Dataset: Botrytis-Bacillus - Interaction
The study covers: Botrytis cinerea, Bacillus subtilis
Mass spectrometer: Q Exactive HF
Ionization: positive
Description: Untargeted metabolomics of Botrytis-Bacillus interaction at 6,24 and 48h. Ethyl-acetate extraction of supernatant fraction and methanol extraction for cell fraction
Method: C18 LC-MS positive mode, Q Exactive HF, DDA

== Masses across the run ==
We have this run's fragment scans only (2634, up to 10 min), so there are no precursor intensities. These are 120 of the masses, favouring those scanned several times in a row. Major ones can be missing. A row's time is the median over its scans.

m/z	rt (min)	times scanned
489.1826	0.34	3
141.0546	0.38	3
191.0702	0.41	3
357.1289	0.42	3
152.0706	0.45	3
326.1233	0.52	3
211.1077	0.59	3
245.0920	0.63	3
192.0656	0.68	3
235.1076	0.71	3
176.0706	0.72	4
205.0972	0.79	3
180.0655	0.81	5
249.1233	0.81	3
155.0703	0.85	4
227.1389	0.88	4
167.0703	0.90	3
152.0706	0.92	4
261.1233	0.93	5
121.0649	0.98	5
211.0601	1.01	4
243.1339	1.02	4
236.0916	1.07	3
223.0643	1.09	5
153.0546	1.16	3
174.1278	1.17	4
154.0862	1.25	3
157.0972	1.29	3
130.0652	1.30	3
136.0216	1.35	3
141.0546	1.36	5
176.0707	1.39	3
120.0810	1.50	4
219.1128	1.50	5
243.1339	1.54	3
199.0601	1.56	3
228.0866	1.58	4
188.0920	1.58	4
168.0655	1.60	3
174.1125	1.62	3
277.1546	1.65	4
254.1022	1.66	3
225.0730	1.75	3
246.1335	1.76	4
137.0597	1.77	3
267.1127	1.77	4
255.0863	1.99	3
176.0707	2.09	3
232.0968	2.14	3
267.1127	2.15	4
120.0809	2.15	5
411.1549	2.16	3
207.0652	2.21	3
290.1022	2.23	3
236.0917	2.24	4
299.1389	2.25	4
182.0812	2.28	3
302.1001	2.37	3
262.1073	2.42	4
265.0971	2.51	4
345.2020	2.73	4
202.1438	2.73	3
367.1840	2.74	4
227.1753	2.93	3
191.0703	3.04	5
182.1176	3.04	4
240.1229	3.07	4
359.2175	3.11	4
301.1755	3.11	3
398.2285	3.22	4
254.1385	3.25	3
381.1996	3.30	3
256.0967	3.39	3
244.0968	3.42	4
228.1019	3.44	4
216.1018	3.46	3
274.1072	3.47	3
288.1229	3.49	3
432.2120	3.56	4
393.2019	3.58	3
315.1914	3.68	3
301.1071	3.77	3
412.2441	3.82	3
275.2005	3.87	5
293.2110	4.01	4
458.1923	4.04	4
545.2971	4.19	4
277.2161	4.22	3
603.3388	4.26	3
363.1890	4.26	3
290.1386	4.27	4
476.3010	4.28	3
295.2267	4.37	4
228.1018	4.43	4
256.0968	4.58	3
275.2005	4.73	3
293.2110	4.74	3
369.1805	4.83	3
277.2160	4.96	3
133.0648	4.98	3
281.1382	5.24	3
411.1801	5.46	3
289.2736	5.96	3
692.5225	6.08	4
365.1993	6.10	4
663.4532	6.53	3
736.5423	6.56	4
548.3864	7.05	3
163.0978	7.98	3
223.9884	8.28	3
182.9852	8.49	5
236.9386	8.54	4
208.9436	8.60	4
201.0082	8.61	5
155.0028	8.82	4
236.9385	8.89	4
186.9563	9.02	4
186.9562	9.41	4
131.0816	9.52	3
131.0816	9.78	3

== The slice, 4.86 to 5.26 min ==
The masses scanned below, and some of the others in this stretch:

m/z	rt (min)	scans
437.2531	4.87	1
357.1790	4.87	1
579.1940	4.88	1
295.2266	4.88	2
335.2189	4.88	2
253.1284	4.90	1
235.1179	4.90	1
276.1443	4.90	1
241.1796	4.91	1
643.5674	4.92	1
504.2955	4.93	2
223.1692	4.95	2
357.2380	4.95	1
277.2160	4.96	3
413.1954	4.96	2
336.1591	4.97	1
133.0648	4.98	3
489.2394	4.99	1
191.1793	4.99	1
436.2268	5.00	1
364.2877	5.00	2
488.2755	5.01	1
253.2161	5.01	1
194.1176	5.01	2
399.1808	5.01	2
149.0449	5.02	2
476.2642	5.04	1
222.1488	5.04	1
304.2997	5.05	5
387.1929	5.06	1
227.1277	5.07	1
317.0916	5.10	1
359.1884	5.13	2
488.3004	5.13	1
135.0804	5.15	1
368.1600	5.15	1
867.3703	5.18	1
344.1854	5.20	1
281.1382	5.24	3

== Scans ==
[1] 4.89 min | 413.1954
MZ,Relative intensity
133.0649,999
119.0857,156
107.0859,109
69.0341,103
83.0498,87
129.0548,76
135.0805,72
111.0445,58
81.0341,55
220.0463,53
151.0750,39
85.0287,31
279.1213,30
Best ion formula, uncertain: C24H29O6+.
Assigned peaks:
- 135.0805: C9H11O+
- 133.0649: C9H9O+
- 129.0548: C6H9O3+
- 119.0857: C9H11+
- 111.0445: C6H7O2+
- 107.0859: C8H11+
- 83.0498: C5H7O+
- 81.0341: C5H5O+
- 69.0341: C4H5O+

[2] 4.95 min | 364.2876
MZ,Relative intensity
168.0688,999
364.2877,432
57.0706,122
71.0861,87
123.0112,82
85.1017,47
The ion is C19H42NO3S+.
Assigned peaks:
- 364.2877: C19H42NO3S+ (precursor)
- 168.0688: C5H14NO3S+
- 123.0112: C3H7O3S+
- 85.1017: C6H13+
- 71.0861: C5H11+
- 57.0706: C4H9+

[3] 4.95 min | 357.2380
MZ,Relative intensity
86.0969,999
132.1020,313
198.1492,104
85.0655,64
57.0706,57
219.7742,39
Ion C18H33N2O5+, likely [M+H]+ of C18H32N2O5; structure open. Class: Carboxylic acids and derivatives.
Assigned peaks:
- 198.1492: C11H20NO2+
- 132.1020: C6H14NO2+
- 86.0969: C5H12N+
- 85.0655: C5H9O+
- 57.0706: C4H9+

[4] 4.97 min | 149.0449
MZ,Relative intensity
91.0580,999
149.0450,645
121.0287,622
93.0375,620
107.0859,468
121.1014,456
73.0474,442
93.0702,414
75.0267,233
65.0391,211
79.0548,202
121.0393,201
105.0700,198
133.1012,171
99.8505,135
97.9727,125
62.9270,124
Fragments with one fitting formula: 79.0548 C6H7+. No confident formula. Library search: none.

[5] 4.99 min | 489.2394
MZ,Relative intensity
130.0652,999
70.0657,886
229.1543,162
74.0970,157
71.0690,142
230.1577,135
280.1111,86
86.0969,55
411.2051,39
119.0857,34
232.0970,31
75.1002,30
Fragments with one fitting formula: 130.0652 C9H8N+, 86.0969 C5H12N+, 74.0970 C4H12N+, 70.0657 C4H8N+. No confident formula. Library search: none.

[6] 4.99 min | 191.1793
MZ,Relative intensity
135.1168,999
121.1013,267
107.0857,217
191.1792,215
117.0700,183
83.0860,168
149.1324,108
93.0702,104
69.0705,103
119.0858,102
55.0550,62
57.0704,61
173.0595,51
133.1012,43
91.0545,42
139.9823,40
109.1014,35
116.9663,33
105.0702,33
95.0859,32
The ion is C14H23+.
Assigned peaks:
- 191.1792: C14H23+ (precursor)
- 149.1324: C11H17+ loss of C3H6
- 135.1168: C10H15+ loss of C4H8
- 133.1012: C10H13+ loss of C4H10
- 121.1013: C9H13+ loss of C5H10
- 119.0858: C9H11+ loss of C5H12
- 107.0857: C8H11+ loss of C6H12
- 93.0702: C7H9+ loss of C7H14
- 91.0545: C7H7+
- 83.0860: C6H11+
- 69.0705: C5H9+
- 57.0704: C4H9+
- 55.0550: C4H7+

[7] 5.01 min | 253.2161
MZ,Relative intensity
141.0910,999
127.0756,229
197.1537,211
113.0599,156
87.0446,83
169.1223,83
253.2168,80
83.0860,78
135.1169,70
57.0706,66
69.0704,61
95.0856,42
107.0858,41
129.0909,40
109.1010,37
The ion is C16H29O2+.
Assigned peaks:
- 253.2168: C16H29O2+ (precursor)
- 197.1537: C12H21O2+ loss of C4H8
- 169.1223: C10H17O2+ loss of C6H12
- 141.0910: C8H13O2+
- 135.1169: C10H15+
- 127.0756: C7H11O2+
- 113.0599: C6H9O2+
- 107.0858: C8H11+
- 95.0856: C7H11+
- 87.0446: C4H7O2+
- 83.0860: C6H11+
- 69.0704: C5H9+
- 57.0706: C4H9+

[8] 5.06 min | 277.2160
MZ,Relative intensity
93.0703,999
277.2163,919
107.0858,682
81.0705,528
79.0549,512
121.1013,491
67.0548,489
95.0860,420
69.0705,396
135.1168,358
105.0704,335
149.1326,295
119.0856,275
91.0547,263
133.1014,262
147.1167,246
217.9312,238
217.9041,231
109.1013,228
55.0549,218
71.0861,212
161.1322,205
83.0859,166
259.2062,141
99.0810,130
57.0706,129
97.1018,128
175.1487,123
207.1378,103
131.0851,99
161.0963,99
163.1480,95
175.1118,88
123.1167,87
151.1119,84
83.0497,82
The ion is C18H29O2+.
Assigned peaks:
- 277.2163: C18H29O2+ (precursor)
- 259.2062: C18H27O+ loss of H2O
- 207.1378: C13H19O2+ loss of C5H10
- 175.1487: C13H19+
- 175.1118: C12H15O+
- 163.1480: C12H19+
- 161.1322: C12H17+
- 161.0963: C11H13O+
- 151.1119: C10H15O+
- 149.1326: C11H17+
- 147.1167: C11H15+
- 135.1168: C10H15+
- 133.1014: C10H13+
- 131.0851: C10H11+
- 123.1167: C9H15+
- 121.1013: C9H13+
- 119.0856: C9H11+
- 109.1013: C8H13+
- 107.0858: C8H11+
- 105.0704: C8H9+
- 99.0810: C6H11O+
- 97.1018: C7H13+
- 95.0860: C7H11+
- 93.0703: C7H9+
- 91.0547: C7H7+
- 83.0859: C6H11+
- 83.0497: C5H7O+
- 81.0705: C6H9+
- 79.0549: C6H7+
- 71.0861: C5H11+
- 69.0705: C5H9+
- 67.0548: C5H7+
- 57.0706: C4H9+
- 55.0549: C4H7+

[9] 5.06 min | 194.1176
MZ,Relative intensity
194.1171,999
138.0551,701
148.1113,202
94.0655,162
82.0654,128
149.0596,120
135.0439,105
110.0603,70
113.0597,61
Ion C11H16NO2+, likely [M+H]+ of C11H15NO2; structure open.
Assigned peaks:
- 194.1171: C11H16NO2+ (precursor)
- 149.0596: C9H9O2+ loss of C2H7N
- 138.0551: C7H8NO2+ loss of C4H8
- 135.0439: C8H7O2+ loss of C3H9N
- 113.0597: C6H9O2+ loss of C5H7N
- 110.0603: C6H8NO+ loss of C5H8O
- 94.0655: C6H8N+
- 82.0654: C5H8N+

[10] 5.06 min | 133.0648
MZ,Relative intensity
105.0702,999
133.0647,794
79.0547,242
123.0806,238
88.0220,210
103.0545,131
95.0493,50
The ion is C9H9O+.
Assigned peaks:
- 133.0647: C9H9O+ (precursor)
- 105.0702: C8H9+ loss of CO
- 103.0545: C8H7+ loss of CH2O
- 95.0493: C6H7O+ loss of C3H2
- 79.0547: C6H7+ loss of C3H2O

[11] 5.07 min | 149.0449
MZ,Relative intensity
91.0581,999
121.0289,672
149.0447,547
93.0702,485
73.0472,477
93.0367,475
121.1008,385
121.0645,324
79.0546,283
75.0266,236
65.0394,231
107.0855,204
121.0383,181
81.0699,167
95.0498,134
Fragments with one fitting formula: 95.0498 C6H7O+, 79.0546 C6H7+. No confident formula. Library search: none.

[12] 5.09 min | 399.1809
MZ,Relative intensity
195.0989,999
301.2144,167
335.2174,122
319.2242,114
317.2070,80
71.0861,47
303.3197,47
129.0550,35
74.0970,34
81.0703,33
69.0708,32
Mass differences fit SO3 to 319.2242. No confident formula. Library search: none.

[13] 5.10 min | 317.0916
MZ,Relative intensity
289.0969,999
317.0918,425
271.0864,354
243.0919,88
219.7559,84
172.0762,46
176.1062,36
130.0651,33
Ion C19H13N2O3+, likely [M+H]+ of C19H12N2O3; structure open.

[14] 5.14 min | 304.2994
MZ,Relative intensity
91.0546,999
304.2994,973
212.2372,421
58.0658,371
[M]+ of C21H38N: Benzododecinium, CCCCCCCCCCCC[N+](C)(C)Cc1ccccc1, or an isomer much like it.
Assigned peaks:
- 304.2994: C21H38N+ (precursor)
- 212.2372: C14H30N+ loss of C7H8
- 91.0546: C7H7+
- 58.0658: C3H8N+

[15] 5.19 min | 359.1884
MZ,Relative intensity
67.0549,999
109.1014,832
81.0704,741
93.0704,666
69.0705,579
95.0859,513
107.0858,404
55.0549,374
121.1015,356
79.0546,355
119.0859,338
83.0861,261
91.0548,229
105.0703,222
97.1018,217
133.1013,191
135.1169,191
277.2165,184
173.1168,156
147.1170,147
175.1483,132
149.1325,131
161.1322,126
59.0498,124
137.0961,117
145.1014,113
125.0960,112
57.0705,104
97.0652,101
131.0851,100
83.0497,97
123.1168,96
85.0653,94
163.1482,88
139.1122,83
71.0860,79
Fragments with one fitting formula: 163.1482 C12H19+, 149.1325 C11H17+, 147.1170 C11H15+, 145.1014 C11H13+, 139.1122 C9H15O+, 137.0961 C9H13O+, 135.1169 C10H15+, 133.1013 C10H13+, 125.0960 C8H13O+, 123.1168 C9H15+, 121.1015 C9H13+, 119.0859 C9H11+, 109.1014 C8H13+, 107.0858 C8H11+, 105.0703 C8H9+, 97.1018 C7H13+, 97.0652 C6H9O+, 95.0859 C7H11+, 93.0704 C7H9+, 91.0548 C7H7+, 85.0653 C5H9O+, 83.0861 C6H11+, 83.0497 C5H7O+, 81.0704 C6H9+, 79.0546 C6H7+, 71.0860 C5H11+, 69.0705 C5H9+, 67.0549 C5H7+, 57.0705 C4H9+. Formula candidates: C18H31O5S+, score 0.33; C21H28ClN2O+, score 0.25. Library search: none.

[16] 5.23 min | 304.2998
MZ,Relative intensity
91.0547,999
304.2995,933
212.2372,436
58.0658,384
[M]+ of C21H38N: Benzododecinium, CCCCCCCCCCCC[N+](C)(C)Cc1ccccc1, or an isomer much like it.
Assigned peaks:
- 304.2995: C21H38N+ (precursor)
- 212.2372: C14H30N+ loss of C7H8
- 91.0547: C7H7+
- 58.0658: C3H8N+

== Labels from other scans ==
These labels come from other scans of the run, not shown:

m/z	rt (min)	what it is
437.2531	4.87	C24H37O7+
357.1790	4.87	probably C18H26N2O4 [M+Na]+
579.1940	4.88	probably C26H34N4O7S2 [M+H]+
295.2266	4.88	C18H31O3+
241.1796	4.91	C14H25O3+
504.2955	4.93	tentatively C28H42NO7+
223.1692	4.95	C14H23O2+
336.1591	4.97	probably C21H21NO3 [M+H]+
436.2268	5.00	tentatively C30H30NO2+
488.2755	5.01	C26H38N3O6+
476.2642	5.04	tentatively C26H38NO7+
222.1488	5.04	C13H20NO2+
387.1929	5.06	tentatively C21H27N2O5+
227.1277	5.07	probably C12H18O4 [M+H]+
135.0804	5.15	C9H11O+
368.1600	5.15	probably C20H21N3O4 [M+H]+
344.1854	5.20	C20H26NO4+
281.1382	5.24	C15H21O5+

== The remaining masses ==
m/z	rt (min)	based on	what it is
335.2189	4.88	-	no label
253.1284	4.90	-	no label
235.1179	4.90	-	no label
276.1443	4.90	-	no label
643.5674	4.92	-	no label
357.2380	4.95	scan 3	probably C18H32N2O5 [M+H]+
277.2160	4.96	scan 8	C18H29O2+
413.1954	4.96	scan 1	tentatively C24H29O6+
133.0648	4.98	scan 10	C9H9O+
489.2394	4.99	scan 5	no label
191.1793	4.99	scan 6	C14H23+
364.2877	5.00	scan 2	C19H42NO3S+
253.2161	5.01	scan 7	C16H29O2+
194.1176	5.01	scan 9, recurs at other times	probably C11H15NO2 [M+H]+ (perhaps background, or a peak's tail)
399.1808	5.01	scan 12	no label
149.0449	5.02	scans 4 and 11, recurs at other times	no label (perhaps background, or a peak's tail)
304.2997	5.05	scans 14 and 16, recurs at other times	Benzododecinium or an isomer, C21H38N [M]+, usually a lab contaminant (perhaps background, or a peak's tail)
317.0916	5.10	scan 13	probably C19H12N2O3 [M+H]+
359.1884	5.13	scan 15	no label
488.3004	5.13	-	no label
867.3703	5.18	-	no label